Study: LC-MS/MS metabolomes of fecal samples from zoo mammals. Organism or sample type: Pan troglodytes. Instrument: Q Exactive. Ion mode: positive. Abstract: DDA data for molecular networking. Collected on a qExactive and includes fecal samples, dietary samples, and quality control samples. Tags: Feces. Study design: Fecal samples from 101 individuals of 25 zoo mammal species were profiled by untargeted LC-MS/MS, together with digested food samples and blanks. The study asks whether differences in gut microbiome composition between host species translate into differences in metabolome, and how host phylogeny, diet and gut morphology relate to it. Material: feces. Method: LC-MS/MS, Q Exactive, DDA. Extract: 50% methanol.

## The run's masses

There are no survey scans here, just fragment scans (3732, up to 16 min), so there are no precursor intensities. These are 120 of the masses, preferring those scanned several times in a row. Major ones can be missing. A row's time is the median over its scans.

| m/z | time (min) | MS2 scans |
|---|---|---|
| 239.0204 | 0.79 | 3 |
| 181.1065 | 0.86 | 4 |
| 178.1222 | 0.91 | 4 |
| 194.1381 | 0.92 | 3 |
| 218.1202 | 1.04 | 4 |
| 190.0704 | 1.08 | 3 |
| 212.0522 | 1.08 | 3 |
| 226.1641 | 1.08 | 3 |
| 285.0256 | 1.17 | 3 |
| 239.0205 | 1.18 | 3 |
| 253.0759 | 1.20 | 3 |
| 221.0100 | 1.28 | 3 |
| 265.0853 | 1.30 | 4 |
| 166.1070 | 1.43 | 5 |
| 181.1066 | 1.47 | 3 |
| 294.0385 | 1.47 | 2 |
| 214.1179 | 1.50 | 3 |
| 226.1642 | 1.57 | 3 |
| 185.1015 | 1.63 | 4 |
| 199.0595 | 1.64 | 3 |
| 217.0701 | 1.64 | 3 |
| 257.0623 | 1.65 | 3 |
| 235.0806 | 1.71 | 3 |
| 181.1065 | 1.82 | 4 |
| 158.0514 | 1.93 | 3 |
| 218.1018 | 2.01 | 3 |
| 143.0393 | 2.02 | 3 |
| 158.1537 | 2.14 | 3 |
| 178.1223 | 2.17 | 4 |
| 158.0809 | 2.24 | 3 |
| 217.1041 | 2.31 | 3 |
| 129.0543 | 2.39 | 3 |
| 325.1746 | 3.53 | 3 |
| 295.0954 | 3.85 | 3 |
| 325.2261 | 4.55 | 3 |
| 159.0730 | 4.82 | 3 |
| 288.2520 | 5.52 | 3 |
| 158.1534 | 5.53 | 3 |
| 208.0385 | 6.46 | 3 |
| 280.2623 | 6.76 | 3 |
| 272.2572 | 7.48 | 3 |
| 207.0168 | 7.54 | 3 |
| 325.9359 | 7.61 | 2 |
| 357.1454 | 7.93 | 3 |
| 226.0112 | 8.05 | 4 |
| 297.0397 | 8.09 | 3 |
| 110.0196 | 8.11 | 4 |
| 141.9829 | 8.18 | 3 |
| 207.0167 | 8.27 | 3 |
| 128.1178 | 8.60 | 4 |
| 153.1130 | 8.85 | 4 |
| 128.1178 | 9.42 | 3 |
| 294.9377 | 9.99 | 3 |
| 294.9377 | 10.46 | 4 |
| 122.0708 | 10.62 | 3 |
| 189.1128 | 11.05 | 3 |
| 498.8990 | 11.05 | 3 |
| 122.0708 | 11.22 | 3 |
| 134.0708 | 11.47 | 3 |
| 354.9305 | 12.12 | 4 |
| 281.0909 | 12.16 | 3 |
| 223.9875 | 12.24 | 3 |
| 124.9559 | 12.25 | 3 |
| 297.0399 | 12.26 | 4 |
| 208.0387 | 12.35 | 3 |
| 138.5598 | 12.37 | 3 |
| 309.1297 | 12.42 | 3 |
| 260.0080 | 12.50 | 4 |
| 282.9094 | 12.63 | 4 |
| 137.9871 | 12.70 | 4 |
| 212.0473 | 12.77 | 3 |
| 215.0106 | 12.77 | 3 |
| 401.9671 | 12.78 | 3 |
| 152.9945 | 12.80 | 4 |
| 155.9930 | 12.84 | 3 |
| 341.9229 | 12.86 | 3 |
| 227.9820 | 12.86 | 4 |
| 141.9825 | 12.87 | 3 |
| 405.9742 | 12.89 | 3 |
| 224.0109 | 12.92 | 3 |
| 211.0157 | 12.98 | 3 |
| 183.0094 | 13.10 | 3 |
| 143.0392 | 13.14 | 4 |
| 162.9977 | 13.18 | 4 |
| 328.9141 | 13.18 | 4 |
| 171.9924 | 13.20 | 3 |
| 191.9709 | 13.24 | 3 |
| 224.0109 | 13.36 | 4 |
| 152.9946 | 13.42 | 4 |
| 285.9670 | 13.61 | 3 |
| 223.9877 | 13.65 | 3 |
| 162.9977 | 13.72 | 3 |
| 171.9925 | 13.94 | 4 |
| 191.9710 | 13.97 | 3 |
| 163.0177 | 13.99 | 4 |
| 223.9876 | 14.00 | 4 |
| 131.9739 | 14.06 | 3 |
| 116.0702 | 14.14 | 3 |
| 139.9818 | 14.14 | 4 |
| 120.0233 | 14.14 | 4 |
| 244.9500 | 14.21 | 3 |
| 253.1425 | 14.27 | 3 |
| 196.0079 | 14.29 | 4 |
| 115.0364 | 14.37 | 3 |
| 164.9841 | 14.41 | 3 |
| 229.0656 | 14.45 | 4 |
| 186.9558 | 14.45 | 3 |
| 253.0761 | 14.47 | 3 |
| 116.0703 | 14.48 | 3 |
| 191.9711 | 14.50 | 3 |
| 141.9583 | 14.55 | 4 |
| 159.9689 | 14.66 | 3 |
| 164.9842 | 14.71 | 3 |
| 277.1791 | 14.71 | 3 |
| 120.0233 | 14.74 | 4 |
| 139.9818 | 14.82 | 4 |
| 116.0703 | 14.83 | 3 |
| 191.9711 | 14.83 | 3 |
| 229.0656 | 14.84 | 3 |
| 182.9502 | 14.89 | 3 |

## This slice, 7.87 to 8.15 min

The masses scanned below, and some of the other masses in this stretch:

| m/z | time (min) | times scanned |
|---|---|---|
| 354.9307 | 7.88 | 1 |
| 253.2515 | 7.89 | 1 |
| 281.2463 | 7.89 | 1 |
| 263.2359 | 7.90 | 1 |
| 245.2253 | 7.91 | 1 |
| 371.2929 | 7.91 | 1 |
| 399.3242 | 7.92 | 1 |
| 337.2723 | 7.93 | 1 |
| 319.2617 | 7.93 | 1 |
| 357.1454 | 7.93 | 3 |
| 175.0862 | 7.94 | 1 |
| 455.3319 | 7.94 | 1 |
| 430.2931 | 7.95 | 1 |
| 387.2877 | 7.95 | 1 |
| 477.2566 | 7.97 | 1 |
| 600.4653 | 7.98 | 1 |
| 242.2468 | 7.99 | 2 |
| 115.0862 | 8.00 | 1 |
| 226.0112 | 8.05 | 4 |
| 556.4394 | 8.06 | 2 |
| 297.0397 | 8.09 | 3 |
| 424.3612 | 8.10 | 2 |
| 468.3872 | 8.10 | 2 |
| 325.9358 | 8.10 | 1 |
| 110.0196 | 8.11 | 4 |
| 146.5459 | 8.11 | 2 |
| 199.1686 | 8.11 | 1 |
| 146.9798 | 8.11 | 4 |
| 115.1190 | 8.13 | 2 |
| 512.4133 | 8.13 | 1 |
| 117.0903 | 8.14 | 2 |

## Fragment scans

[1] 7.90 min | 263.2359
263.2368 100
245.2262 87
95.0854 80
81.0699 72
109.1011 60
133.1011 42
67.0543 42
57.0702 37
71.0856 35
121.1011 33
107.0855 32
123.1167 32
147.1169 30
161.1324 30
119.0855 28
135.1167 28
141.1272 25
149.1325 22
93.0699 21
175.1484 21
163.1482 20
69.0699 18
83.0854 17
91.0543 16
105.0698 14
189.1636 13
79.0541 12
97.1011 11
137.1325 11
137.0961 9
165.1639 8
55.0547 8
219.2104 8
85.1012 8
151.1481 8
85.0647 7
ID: The ion is C18H31O+. Class: Fatty Acyls.
Annotated peaks:
- 55.0547 = C4H7+
- 57.0702 = C4H9+
- 67.0543 = C5H7+
- 69.0699 = C5H9+
- 71.0856 = C5H11+
- 79.0541 = C6H7+
- 81.0699 = C6H9+
- 83.0854 = C6H11+
- 85.0647 = C5H9O+
- 85.1012 = C6H13+
- 91.0543 = C7H7+
- 93.0699 = C7H9+
- 95.0854 = C7H11+
- 97.1011 = C7H13+
- 105.0698 = C8H9+
- 107.0855 = C8H11+
- 109.1011 = C8H13+
- 119.0855 = C9H11+
- 121.1011 = C9H13+
- 123.1167 = C9H15+
- 133.1011 = C10H13+
- 135.1167 = C10H15+
- 137.0961 = C9H13O+
- 137.1325 = C10H17+
- 141.1272 = C9H17O+
- 147.1169 = C11H15+
- 149.1325 = C11H17+
- 151.1481 = C11H19+
- 161.1324 = C12H17+
- 163.1482 = C12H19+
- 165.1639 = C12H21+ (C6H10O lost)
- 175.1484 = C13H19+ (C5H12O lost)
- 189.1636 = C14H21+ (C4H10O lost)
- 219.2104 = C16H27+ (C2H4O lost)
- 245.2262 = C18H29+ (H2O lost)
- 263.2368 = C18H31O+ (precursor)

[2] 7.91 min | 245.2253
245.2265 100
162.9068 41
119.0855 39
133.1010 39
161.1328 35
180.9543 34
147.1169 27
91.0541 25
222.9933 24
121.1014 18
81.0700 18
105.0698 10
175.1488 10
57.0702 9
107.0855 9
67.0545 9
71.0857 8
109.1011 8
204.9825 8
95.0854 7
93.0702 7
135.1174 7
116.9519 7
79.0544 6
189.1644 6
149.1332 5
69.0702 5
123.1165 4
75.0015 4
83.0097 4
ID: The ion is C18H29+.
Annotated peaks:
- 57.0702 = C4H9+
- 67.0545 = C5H7+
- 69.0702 = C5H9+
- 71.0857 = C5H11+
- 79.0544 = C6H7+
- 81.0700 = C6H9+
- 91.0541 = C7H7+
- 93.0702 = C7H9+
- 95.0854 = C7H11+
- 105.0698 = C8H9+
- 107.0855 = C8H11+
- 109.1011 = C8H13+
- 119.0855 = C9H11+
- 121.1014 = C9H13+
- 123.1165 = C9H15+
- 133.1010 = C10H13+
- 135.1174 = C10H15+
- 147.1169 = C11H15+ (C7H14 lost)
- 149.1332 = C11H17+ (C7H12 lost)
- 161.1328 = C12H17+ (C6H12 lost)
- 175.1488 = C13H19+ (C5H10 lost)
- 189.1644 = C14H21+ (C4H8 lost)
- 245.2265 = C18H29+ (precursor)
Possible structures for C18H30O [M+H-H2O]+ (probability):
- octadeca-7,9,12,15-tetraen-6-ol, CCC=CCC=CCC=CC=CC(O)CCCCC (0.44)
- octadeca-3,6,10,12-tetraen-9-ol, CCC=CCC=CCC(O)C=CC=CCCCCC (0.06)
- octadeca-4,6,9,12-tetraen-3-ol, CCCCCC=CCC=CCC=CC=CC(O)CC (0.04)
- something else (0.46)

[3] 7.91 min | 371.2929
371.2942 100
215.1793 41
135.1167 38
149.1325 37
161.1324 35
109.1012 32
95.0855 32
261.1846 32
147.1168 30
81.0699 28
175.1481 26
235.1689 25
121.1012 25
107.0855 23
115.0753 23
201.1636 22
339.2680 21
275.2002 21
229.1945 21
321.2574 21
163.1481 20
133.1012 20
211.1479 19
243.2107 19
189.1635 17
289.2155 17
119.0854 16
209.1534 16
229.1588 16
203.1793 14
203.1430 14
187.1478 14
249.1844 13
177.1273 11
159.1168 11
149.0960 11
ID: Likely Methyl Deoxycholate, COC(=O)CCC(C)C1CCC2C3CCC4CC(O)CCC4(C)C3CC(O)C12C or a close isomer (C25H42O4, [M+H-2H2O]+). Class: Steroids and steroid derivatives.
Annotated peaks:
- 81.0699 = C6H9+
- 95.0855 = C7H11+
- 107.0855 = C8H11+
- 109.1012 = C8H13+
- 115.0753 = C6H11O2+
- 119.0854 = C9H11+
- 121.1012 = C9H13+
- 133.1012 = C10H13+
- 135.1167 = C10H15+
- 147.1168 = C11H15+
- 149.0960 = C10H13O+
- 149.1325 = C11H17+
- 159.1168 = C12H15+
- 161.1324 = C12H17+
- 163.1481 = C12H19+
- 175.1481 = C13H19+
- 177.1273 = C12H17O+
- 187.1478 = C14H19+
- 189.1635 = C14H21+
- 201.1636 = C15H21+
- 203.1430 = C14H19O+
- 203.1793 = C15H23+
- 209.1534 = C13H21O2+
- 211.1479 = C16H19+
- 215.1793 = C16H23+
- 229.1588 = C16H21O+
- 229.1945 = C17H25+
- 235.1689 = C15H23O2+
- 243.2107 = C18H27+
- 249.1844 = C16H25O2+
- 261.1846 = C17H25O2+
- 275.2002 = C18H27O2+ (C7H12 lost)
- 289.2155 = C19H29O2+ (C6H10 lost)
- 321.2574 = C24H33+
- 339.2680 = C24H35O+ (CH4O lost)
- 371.2942 = C25H39O2+ (precursor)
Possible structures (probability):
- Methyl Deoxycholate, COC(=O)CCC(C)C1CCC2C3CCC4CC(O)CCC4(C)C3CC(O)C12C as [M+H-2H2O]+ (0.48)
- COC(=O)CCC(C)C1CCC2C3C(O)CC4CC(O)CCC4(C)C3CCC12C as [M+H-2H2O]+ (0.06)
- COC(=O)CCC(C)C1CCC2C3CCC4C=CCCC4(C)C3CC(O)C12C as [M+H-H2O]+ (0.05)
- COC(=O)CCC(C)C1CCC2C3CCC4CC(O)CCC4(C)C3C(O)CC12C as [M+H-2H2O]+ (0.05)
- CC(CCC(=O)O)C1(C)CCC2C3C(O)CC4CC(O)CCC4(C)C3CCC21C as [M+H-2H2O]+ (0.03)
- something else (0.33)

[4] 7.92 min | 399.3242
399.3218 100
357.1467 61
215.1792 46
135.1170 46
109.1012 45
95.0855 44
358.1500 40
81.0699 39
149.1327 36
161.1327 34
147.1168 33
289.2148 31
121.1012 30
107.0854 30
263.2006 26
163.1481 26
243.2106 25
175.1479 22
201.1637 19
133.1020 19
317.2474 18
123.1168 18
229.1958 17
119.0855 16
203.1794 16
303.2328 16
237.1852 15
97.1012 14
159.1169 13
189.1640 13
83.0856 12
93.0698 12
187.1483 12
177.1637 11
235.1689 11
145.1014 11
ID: Small ions: 163.1481 C12H19+, 161.1327 C12H17+, 159.1169 C12H15+, 149.1327 C11H17+, 147.1168 C11H15+, 145.1014 C11H13+, 135.1170 C10H15+, 123.1168 C9H15+, 121.1012 C9H13+, 119.0855 C9H11+, 109.1012 C8H13+, 107.0854 C8H11+, 97.1012 C7H13+, 95.0855 C7H11+, 93.0698 C7H9+, 83.0856 C6H11+, 81.0699 C6H9+.

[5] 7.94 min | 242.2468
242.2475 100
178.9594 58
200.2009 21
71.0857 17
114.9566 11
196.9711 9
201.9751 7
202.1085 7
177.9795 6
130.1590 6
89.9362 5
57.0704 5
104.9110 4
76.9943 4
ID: Ion C15H32NO+, likely [M+H]+ of C15H31NO; structure open.

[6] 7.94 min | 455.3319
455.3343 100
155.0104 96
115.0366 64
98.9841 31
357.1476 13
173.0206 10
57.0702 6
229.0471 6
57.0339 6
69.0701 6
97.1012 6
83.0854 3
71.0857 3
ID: Ion C24H48NaO6+, likely [M+Na]+ of C24H48O6; structure open.

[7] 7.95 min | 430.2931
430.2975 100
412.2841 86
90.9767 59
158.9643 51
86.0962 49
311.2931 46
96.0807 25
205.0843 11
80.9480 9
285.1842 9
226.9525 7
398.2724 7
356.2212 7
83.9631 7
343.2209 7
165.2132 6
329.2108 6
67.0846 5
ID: The ion is C26H40NO4+. A better scan would help confirm this.

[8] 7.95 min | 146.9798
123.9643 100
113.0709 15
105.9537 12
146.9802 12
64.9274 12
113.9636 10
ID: Likely inorganic or metal-containing ion.

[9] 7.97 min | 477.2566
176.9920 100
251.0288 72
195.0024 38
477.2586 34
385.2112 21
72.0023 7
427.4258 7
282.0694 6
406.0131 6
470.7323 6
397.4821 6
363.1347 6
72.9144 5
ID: Tentatively the lipid LPG O-15:1 (C21H43O8P, [M+Na]+).
Annotated peaks:
- 176.9920 = C3H7NaO5P+
- 195.0024 = C3H9NaO6P+
- 251.0288 = C6H13NaO7P+
- 385.2112 = C18H35NaO5P+ (C3H8O3 lost)
- 477.2586 = C21H43NaO8P+ (precursor)

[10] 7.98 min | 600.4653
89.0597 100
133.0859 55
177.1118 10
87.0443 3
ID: Likely Polidocanol, CCCCCCCCCCCCOCCOCCOCCOCCOCCOCCOCCOCCOCCO or a close isomer (C30H62O10, [M+NH4]+). Class: Organooxygen compounds.
Annotated peaks:
- 89.0597 = C4H9O2+
- 133.0859 = C6H13O3+
- 177.1118 = C8H17O4+

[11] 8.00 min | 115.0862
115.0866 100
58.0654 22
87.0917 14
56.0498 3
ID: Tentatively 1,3-Dimethyl-2-imidazolidinone, CN1CCN(C)C1=O (C5H10N2O, [M+H]+).
Annotated peaks:
- 56.0498 = C3H6N+ (C2H5NO lost)
- 58.0654 = C3H8N+ (C2H3NO lost)
- 87.0917 = C4H11N2+ (CO lost)
- 115.0866 = C5H11N2O+ (precursor)
Possible structures for C5H10N2O [M+H]+ (probability):
- 1,3-Dimethyl-2-imidazolidinone, CN1CCN(C)C1=O (0.68)
- 1-methylpiperazin-2-one, CN1CCNCC1=O (0.07)
- something else (0.25)

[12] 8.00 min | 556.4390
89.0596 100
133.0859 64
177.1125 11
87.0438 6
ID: Likely Octaethylene glycol monododecyl ether, CCCCCCCCCCCCOCCOCCOCCOCCOCCOCCOCCOCCO or a close isomer (C28H58O9, [M+NH4]+). Class: Organooxygen compounds.
Annotated peaks:
- 87.0438 = C4H7O2+
- 89.0596 = C4H9O2+
- 133.0859 = C6H13O3+
- 177.1125 = C8H17O4+

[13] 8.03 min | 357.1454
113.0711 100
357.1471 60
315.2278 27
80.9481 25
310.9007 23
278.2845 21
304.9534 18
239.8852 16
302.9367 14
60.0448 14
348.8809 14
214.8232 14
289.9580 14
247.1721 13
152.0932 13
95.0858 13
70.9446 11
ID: Small ions: 152.0932 C6H10N5+, 113.0711 C5H9N2O+, 95.0858 C7H11+, 60.0448 C2H6NO+.

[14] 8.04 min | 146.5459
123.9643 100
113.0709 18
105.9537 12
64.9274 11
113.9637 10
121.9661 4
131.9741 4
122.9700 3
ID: Likely inorganic or metal-containing ion.

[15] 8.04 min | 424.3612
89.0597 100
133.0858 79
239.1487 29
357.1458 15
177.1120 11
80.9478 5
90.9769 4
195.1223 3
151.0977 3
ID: Likely Laureth-5, CCCCCCCCCCCCOCCOCCOCCOCCOCCO or a close isomer (C22H46O6, [M+NH4]+). Class: Organooxygen compounds.
Annotated peaks:
- 239.1487 = C10H23O6+
Possible structures for C22H46O6 [M+NH4]+ (probability):
- Laureth-5, CCCCCCCCCCCCOCCOCCOCCOCCOCCO (0.48)
- CCCCCCCCCCC(C)OCCOCCOCCOCCOCCO (0.17)
- CCCCCCCCCC(CC)OCCOCCOCCOCCOCCO (0.09)
- CCCCCCCC(CCCC)OCCOCCOCCOCCOCCO (0.04)
- something else (0.22)

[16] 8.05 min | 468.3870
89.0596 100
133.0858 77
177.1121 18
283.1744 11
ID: Ion C24H54NO7+, likely [M+NH4]+ of C24H50O7; structure open. Class: Organooxygen compounds.
Annotated peaks:
- 283.1744 = C12H27O7+
Possible structures for C24H50O7 [M+NH4]+ (probability):
- Hexaethylene glycol monododecyl ether, CCCCCCCCCCCCOCCOCCOCCOCCOCCOCCO (0.15)
- CCCCCCCCCCC(C)OCCOCCOCCOCCOCCOCCO (in silico) (0.05)
- CCCCCCCC(CCCC)OCCOCCOCCOCCOCCOCCO (0.04)
- something else (0.76)

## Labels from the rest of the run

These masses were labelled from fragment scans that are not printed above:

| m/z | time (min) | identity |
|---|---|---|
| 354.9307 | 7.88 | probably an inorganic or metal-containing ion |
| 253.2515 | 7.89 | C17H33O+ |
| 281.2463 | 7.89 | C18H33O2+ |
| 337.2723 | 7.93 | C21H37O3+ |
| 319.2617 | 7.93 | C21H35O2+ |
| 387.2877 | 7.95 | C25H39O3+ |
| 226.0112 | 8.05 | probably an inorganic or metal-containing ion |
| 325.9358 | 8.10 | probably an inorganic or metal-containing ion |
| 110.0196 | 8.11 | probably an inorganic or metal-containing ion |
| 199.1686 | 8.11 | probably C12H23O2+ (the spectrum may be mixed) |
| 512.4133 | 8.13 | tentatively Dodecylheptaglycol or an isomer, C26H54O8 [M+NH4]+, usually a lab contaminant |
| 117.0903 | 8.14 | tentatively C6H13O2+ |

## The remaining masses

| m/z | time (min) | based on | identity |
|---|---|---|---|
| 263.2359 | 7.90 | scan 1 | C18H31O+ |
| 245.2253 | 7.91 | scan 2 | C18H29+ |
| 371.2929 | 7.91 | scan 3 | likely Methyl Deoxycholate or an isomer, C25H42O4 [M+H-2H2O]+ |
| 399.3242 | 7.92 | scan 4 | no label |
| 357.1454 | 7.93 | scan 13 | no label |
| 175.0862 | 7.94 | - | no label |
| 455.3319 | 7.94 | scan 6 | probably C24H48O6 [M+Na]+ |
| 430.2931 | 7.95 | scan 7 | probably C26H40NO4+ |
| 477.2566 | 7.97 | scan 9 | tentatively LPG O-15:1, C21H43O8P [M+Na]+ |
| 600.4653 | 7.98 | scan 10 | likely Polidocanol or an isomer, C30H62O10 [M+NH4]+, usually a lab contaminant |
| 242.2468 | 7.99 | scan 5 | probably C15H31NO [M+H]+ |
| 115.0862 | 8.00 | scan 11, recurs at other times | tentatively 1,3-Dimethyl-2-imidazolidinone, C5H10N2O [M+H]+ (perhaps background, or a peak's tail) |
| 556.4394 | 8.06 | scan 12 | likely Octaethylene glycol monododecyl ether or an isomer, C28H58O9 [M+NH4]+, usually a lab contaminant |
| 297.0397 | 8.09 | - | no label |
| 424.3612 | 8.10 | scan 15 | likely Laureth-5 or an isomer, C22H46O6 [M+NH4]+, usually a lab contaminant |
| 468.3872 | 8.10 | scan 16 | probably C24H50O7 [M+NH4]+, in a PEG-type series, so probably a contaminant |
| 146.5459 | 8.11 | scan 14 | probably an inorganic or metal-containing ion |
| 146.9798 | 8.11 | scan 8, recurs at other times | probably an inorganic or metal-containing ion (perhaps background, or a peak's tail) |
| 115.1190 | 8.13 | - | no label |